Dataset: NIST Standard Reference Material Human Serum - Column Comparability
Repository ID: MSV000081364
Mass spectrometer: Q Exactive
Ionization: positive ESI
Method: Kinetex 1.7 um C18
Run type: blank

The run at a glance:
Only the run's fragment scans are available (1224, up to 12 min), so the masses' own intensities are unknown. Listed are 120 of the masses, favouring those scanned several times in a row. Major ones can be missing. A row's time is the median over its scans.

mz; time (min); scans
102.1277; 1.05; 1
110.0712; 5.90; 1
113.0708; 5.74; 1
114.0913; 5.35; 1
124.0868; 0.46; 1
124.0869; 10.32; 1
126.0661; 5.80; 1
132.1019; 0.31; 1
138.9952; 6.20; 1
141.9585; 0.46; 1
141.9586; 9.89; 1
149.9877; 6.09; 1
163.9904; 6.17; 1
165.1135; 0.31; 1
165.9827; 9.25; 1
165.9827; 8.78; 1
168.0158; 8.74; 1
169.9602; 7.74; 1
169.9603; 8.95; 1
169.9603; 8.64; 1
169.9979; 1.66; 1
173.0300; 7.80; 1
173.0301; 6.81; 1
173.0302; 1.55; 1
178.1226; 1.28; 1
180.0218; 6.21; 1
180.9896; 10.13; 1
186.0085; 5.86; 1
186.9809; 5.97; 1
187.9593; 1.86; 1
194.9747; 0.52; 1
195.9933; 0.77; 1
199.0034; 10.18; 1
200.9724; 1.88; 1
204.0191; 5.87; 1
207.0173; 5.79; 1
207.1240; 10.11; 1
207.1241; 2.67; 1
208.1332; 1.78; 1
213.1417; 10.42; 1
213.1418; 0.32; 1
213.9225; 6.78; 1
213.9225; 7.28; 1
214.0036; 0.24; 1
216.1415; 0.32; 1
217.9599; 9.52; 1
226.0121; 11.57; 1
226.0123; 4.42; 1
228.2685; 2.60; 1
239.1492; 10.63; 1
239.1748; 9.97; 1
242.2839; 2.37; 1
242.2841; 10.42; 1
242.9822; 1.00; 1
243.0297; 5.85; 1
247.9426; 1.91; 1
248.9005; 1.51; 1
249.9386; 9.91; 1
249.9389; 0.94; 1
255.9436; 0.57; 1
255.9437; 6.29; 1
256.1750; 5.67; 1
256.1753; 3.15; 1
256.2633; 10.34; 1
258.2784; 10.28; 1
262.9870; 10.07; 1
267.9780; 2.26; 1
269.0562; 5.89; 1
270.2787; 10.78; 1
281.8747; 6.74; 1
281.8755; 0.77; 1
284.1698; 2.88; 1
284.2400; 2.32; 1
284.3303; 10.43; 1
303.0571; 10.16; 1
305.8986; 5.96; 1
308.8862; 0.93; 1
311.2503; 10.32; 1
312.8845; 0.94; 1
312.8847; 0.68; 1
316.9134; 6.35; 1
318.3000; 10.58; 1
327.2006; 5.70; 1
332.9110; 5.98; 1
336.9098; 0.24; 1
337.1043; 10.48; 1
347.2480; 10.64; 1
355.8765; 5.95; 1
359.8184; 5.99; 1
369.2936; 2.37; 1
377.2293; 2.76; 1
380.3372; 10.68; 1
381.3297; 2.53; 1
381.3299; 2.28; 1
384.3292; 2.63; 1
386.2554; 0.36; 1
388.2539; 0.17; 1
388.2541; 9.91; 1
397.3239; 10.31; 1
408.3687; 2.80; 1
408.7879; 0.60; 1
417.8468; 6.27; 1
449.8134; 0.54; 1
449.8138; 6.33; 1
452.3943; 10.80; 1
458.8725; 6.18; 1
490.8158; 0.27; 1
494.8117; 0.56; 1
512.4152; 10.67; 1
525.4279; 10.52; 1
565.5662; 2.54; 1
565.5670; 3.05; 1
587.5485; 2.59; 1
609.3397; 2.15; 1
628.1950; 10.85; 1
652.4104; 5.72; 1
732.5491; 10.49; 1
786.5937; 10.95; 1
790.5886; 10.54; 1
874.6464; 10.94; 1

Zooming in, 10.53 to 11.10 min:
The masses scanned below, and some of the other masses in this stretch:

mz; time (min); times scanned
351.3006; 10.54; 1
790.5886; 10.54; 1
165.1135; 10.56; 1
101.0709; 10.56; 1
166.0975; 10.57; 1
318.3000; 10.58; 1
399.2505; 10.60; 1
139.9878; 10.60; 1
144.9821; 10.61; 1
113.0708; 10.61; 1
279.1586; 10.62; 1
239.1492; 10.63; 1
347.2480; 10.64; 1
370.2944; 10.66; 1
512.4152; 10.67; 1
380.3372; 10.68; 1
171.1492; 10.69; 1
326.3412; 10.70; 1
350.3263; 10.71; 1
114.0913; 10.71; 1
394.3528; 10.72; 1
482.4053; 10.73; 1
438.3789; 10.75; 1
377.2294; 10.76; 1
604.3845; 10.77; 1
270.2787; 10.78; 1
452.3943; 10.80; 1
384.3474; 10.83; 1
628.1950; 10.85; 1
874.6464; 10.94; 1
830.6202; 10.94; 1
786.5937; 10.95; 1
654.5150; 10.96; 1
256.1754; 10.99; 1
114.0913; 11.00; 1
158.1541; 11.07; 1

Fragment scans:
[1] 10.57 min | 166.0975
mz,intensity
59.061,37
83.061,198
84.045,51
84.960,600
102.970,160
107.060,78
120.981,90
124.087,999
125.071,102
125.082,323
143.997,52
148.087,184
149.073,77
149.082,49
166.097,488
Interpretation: Tentative composition C8H12N3O+. Estimated probability 0.68.
Structure candidates for C8H11N3O [M+H]+, most likely first:
  N-(4,6-dimethylpyrimidin-2-yl)acetamide, CC(=O)Nc1nc(C)cc(C)n1 (4%)
  1-(4,6-dimethyl-1,3,5-triazin-2-yl)propan-2-one, CC(=O)Cc1nc(C)nc(C)n1 (3%)
  N-(2,6-dimethylpyrimidin-4-yl)acetamide, CC(=O)Nc1cc(C)nc(C)n1 (in silico) (3%)
  not listed (90%)
Assigned peaks:
  166.097 = C8H12N3O+ precursor
  148.087 = C8H10N3+
  125.071 = C6H9N2O+
  124.087 = C6H10N3+
  107.060 = C6H7N2+
  84.045 = C4H6NO+
  83.061 = C4H7N2+

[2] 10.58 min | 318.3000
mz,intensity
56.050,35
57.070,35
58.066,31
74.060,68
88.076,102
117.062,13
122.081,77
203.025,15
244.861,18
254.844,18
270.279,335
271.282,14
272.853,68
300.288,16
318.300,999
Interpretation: Ion formula C18H40NO3+; adduct and structure open. Estimated probability 0.98. Likely class: Organonitrogen compounds.
Assigned peaks:
  318.300 = C18H40NO3+ precursor
  300.288 = C18H38NO2+
  270.279 = C17H36NO+
  122.081 = C4H12NO3+
  88.076 = C4H10NO+
  74.060 = C3H8NO+
  58.066 = C3H8N+
  57.070 = C4H9+
  56.050 = C3H6N+

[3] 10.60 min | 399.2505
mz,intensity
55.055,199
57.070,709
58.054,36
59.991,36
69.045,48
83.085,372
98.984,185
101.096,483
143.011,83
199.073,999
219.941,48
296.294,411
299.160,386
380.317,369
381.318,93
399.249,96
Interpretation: Tri(butoxyethyl)phosphate, CCCCOCCOP(=O)(OCCOCCCC)OCCOCCCC or a close isomer (C18H39O7P, [M+H]+). Estimated probability 0.93. Likely class: Organic phosphoric acids and derivatives.
Structure candidates for C18H39O7P [M+H]+, most likely first:
  Tri(butoxyethyl)phosphate, CCCCOCCOP(=O)(OCCOCCCC)OCCOCCCC (47%)
  not listed (53%)
Assigned peaks:
  399.249 = C18H40O7P+ precursor
  299.160 = C12H28O6P+
  199.073 = C6H16O5P+
  143.011 = C2H8O5P+
  101.096 = C6H13O+
  98.984 = H4O4P+
  83.085 = C6H11+
  57.070 = C4H9+
  55.055 = C4H7+

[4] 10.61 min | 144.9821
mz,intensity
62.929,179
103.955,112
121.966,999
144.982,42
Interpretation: Likely inorganic or metal-containing ion. Estimated probability 0.80.

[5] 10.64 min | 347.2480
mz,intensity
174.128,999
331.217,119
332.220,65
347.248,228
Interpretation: Ion formula C24H31N2+; adduct and structure open. Estimated probability 1.00.
Assigned peaks:
  347.248 = C24H31N2+ precursor
  331.217 = C23H27N2+
  174.128 = C12H16N+

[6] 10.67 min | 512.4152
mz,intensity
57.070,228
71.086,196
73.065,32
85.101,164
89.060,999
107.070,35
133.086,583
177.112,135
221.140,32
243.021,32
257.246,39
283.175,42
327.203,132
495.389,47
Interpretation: Ion C26H58NO8+, likely [M+NH4]+ of C26H54O8; structure open. Estimated probability 0.95. Likely class: Organooxygen compounds.
Structure candidates for C26H54O8 [M+NH4]+, most likely first:
  Dodecylheptaglycol, CCCCCCCCCCCCOCCOCCOCCOCCOCCOCCOCCO (51%)
  not listed (49%)
Assigned peaks:
  495.389 = C26H55O8+
  283.175 = C12H27O7+
  177.112 = C8H17O4+
  133.086 = C6H13O3+
  89.060 = C4H9O2+
  85.101 = C6H13+
  71.086 = C5H11+
  57.070 = C4H9+

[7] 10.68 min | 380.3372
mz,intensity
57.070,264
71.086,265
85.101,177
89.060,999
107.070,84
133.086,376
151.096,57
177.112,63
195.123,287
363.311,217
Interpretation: 3,6,9,12-Tetraoxatetracosan-1-ol, CCCCCCCCCCCCOCCOCCOCCOCCO or a close isomer (C20H42O5, [M+NH4]+). Estimated probability 0.98. Likely class: Organooxygen compounds.
Structure candidates for C20H42O5 [M+NH4]+, most likely first:
  3,6,9,12-Tetraoxatetracosan-1-ol, CCCCCCCCCCCCOCCOCCOCCOCCO (45%)
  2-[2-[2-[2-(5-methylundecoxy)ethoxy]ethoxy]ethoxy]ethanol, CCCCCCC(C)CCCCOCCOCCOCCOCCO (5%)
  not listed (50%)
Assigned peaks:
  363.311 = C20H43O5+
  195.123 = C8H19O5+
  151.096 = C6H15O4+
  107.070 = C4H11O3+
  85.101 = C6H13+
  71.086 = C5H11+
  57.070 = C4H9+

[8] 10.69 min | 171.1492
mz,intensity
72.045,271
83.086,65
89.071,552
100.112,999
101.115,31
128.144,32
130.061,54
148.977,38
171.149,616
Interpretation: Ion C9H19N2O+, likely [M+H]+ of C9H18N2O; structure open. Estimated probability 0.92.
Assigned peaks:
  171.149 = C9H19N2O+ precursor
  100.112 = C6H14N+
  89.071 = C3H9N2O+
  83.086 = C6H11+
  72.045 = C3H6NO+

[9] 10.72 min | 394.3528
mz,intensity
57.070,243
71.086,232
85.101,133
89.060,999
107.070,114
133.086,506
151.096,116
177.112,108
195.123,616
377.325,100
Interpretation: Ion C21H48NO5+, likely [M+NH4]+ of C21H44O5; structure open. Estimated probability 0.99.
Assigned peaks:
  377.325 = C21H45O5+
  195.123 = C8H19O5+
  151.096 = C6H15O4+
  107.070 = C4H11O3+
  85.101 = C6H13+
  71.086 = C5H11+
  57.070 = C4H9+

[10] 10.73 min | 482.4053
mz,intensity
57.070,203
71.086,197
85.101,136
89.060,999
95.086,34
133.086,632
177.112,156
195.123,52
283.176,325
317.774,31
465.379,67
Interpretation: Ion C25H56NO7+, likely [M+NH4]+ of C25H52O7; structure open. Estimated probability 0.98. Likely class: Organooxygen compounds.
Assigned peaks:
  465.379 = C25H53O7+
  283.176 = C12H27O7+
  195.123 = C8H19O5+
  85.101 = C6H13+
  71.086 = C5H11+
  57.070 = C4H9+

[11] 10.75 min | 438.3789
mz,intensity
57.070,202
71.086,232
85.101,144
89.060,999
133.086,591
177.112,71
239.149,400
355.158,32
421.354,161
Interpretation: Ion C23H52NO6+, likely [M+NH4]+ of C23H48O6; structure open. Estimated probability 0.98. Likely class: Organooxygen compounds.
Assigned peaks:
  421.354 = C23H49O6+
  239.149 = C10H23O6+
  85.101 = C6H13+
  71.086 = C5H11+
  57.070 = C4H9+

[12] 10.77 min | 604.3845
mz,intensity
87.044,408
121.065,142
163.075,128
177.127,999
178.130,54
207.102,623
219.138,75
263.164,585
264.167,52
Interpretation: Cc1cc(CCC(=O)OCCOCCOCCOC(=O)CCc2cc(C)c(O)c(C(C)(C)C)c2)cc(C(C)(C)C)c1O or a close isomer (C34H50O8, [M+NH4]+). Estimated probability 0.94. Likely class: Benzene and substituted derivatives.
Structure candidates for C34H50O8 [M+NH4]+, most likely first:
  Cc1cc(CCC(=O)OCCOCCOCCOC(=O)CCc2cc(C)c(O)c(C(C)(C)C)c2)cc(C(C)(C)C)c1O (43%)
  not listed (57%)
Assigned peaks:
  263.164 = C16H23O3+
  219.138 = C14H19O2+
  207.102 = C12H15O3+
  177.127 = C12H17O+
  163.075 = C10H11O2+
  121.065 = C8H9O+
  87.044 = C4H7O2+

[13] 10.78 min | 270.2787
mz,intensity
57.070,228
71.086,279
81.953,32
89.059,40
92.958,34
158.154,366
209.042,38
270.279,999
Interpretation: Ion C17H36NO+, likely [M+H]+ of C17H35NO; structure open. Estimated probability 0.97.
Structure candidates for C17H35NO [M+H]+, most likely first:
  N,N-bis(2-ethylhexyl)formamide, CCCCC(CC)CN(C=O)CC(CC)CCCC (22%)
  N,N-dioctylformamide, CCCCCCCCN(C=O)CCCCCCCC (6%)
  N-octylnonanamide, CCCCCCCCNC(=O)CCCCCCCC (4%)
  not listed (68%)
Assigned peaks:
  270.279 = C17H36NO+ precursor
  158.154 = C9H20NO+
  71.086 = C5H11+
  57.070 = C4H9+

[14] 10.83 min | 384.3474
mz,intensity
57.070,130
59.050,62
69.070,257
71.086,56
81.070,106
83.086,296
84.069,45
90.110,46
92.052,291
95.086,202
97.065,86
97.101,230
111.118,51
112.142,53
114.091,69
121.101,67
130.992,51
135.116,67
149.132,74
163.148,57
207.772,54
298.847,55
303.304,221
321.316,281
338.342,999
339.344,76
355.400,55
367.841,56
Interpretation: Ion C23H46NO3+, likely [M+H]+ of C23H45NO3; structure open. Estimated probability 0.93.
Assigned peaks:
  338.342 = C22H44NO+
  321.316 = C22H41O+
  303.304 = C22H39+
  163.148 = C12H19+
  149.132 = C11H17+
  135.116 = C10H15+
  121.101 = C9H13+
  114.091 = C6H12NO+
  111.118 = C8H15+
  97.101 = C7H13+
  97.065 = C6H9O+
  95.086 = C7H11+
  83.086 = C6H11+
  81.070 = C6H9+
  71.086 = C5H11+
  69.070 = C5H9+
  59.050 = C3H7O+
  57.070 = C4H9+

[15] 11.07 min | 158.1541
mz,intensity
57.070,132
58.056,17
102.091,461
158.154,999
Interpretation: Ion C9H20NO+, likely [M+H]+ of C9H19NO; structure open. Estimated probability 0.92.
Structure candidates for C9H19NO [M+H]+, most likely first:
  N-tert-butyl-2,2-dimethylpropanamide, CC(C)(C)NC(=O)C(C)(C)C (16%)
  3-(tert-butylamino)pentan-2-one, CCC(NC(C)(C)C)C(C)=O (6%)
  N,N-dibutylformamide, CCCCN(C=O)CCCC (6%)
  not listed (72%)
Assigned peaks:
  158.154 = C9H20NO+ precursor
  102.091 = C5H12NO+
  57.070 = C4H9+

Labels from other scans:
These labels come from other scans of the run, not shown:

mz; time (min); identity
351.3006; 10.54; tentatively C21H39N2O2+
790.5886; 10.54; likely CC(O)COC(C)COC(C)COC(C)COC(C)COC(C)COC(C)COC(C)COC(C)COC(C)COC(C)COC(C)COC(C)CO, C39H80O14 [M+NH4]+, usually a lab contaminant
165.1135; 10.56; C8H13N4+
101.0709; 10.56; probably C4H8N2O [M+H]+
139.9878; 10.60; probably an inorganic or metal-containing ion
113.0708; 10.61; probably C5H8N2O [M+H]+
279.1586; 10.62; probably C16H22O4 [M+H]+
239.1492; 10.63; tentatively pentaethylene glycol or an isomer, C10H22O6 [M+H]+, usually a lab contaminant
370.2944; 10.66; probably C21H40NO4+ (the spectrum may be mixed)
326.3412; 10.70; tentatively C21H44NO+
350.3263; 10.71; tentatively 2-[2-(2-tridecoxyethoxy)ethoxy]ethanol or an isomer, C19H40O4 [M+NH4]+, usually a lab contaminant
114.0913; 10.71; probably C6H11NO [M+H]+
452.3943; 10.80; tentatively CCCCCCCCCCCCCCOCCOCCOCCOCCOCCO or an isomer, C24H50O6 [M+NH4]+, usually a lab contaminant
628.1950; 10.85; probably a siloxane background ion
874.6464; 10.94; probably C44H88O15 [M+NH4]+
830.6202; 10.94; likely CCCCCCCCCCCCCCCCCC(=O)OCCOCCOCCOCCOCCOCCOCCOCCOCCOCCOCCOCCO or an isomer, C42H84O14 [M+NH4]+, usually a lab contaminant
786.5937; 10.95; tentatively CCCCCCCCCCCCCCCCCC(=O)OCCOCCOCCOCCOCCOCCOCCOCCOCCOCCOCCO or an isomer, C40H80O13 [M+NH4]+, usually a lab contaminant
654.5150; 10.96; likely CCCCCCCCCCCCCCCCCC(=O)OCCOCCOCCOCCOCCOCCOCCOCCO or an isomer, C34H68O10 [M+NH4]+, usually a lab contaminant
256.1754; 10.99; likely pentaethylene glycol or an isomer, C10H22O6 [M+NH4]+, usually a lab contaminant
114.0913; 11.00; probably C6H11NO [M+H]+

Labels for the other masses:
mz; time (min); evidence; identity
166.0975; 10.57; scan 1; tentatively C8H12N3O+
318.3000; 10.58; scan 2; C18H40NO3+
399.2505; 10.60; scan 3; Tri(butoxyethyl)phosphate or an isomer, C18H39O7P [M+H]+, usually a lab contaminant
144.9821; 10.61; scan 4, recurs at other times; probably an inorganic or metal-containing ion (perhaps background, or a peak's tail)
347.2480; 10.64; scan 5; C24H31N2+
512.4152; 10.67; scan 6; probably C26H54O8 [M+NH4]+
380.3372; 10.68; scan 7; 3,6,9,12-Tetraoxatetracosan-1-ol or an isomer, C20H42O5 [M+NH4]+, usually a lab contaminant
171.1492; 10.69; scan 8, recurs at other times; probably C9H18N2O [M+H]+ (perhaps background, or a peak's tail)
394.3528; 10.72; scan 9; probably C21H44O5 [M+NH4]+
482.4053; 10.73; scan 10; probably C25H52O7 [M+NH4]+
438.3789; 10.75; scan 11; probably C23H48O6 [M+NH4]+
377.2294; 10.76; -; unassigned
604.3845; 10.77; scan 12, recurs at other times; Cc1cc(CCC(=O)OCCOCCOCCOC(=O)CCc2cc(C)c(O)c(C(C)(C)C)c2)cc(C(C)(C)C)c1O or an isomer, C34H50O8 [M+NH4]+, usually a lab contaminant (perhaps background, or a peak's tail)
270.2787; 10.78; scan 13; probably C17H35NO [M+H]+
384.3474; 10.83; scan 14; probably C23H45NO3 [M+H]+
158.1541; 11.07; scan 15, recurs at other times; probably C9H19NO [M+H]+ (perhaps background, or a peak's tail)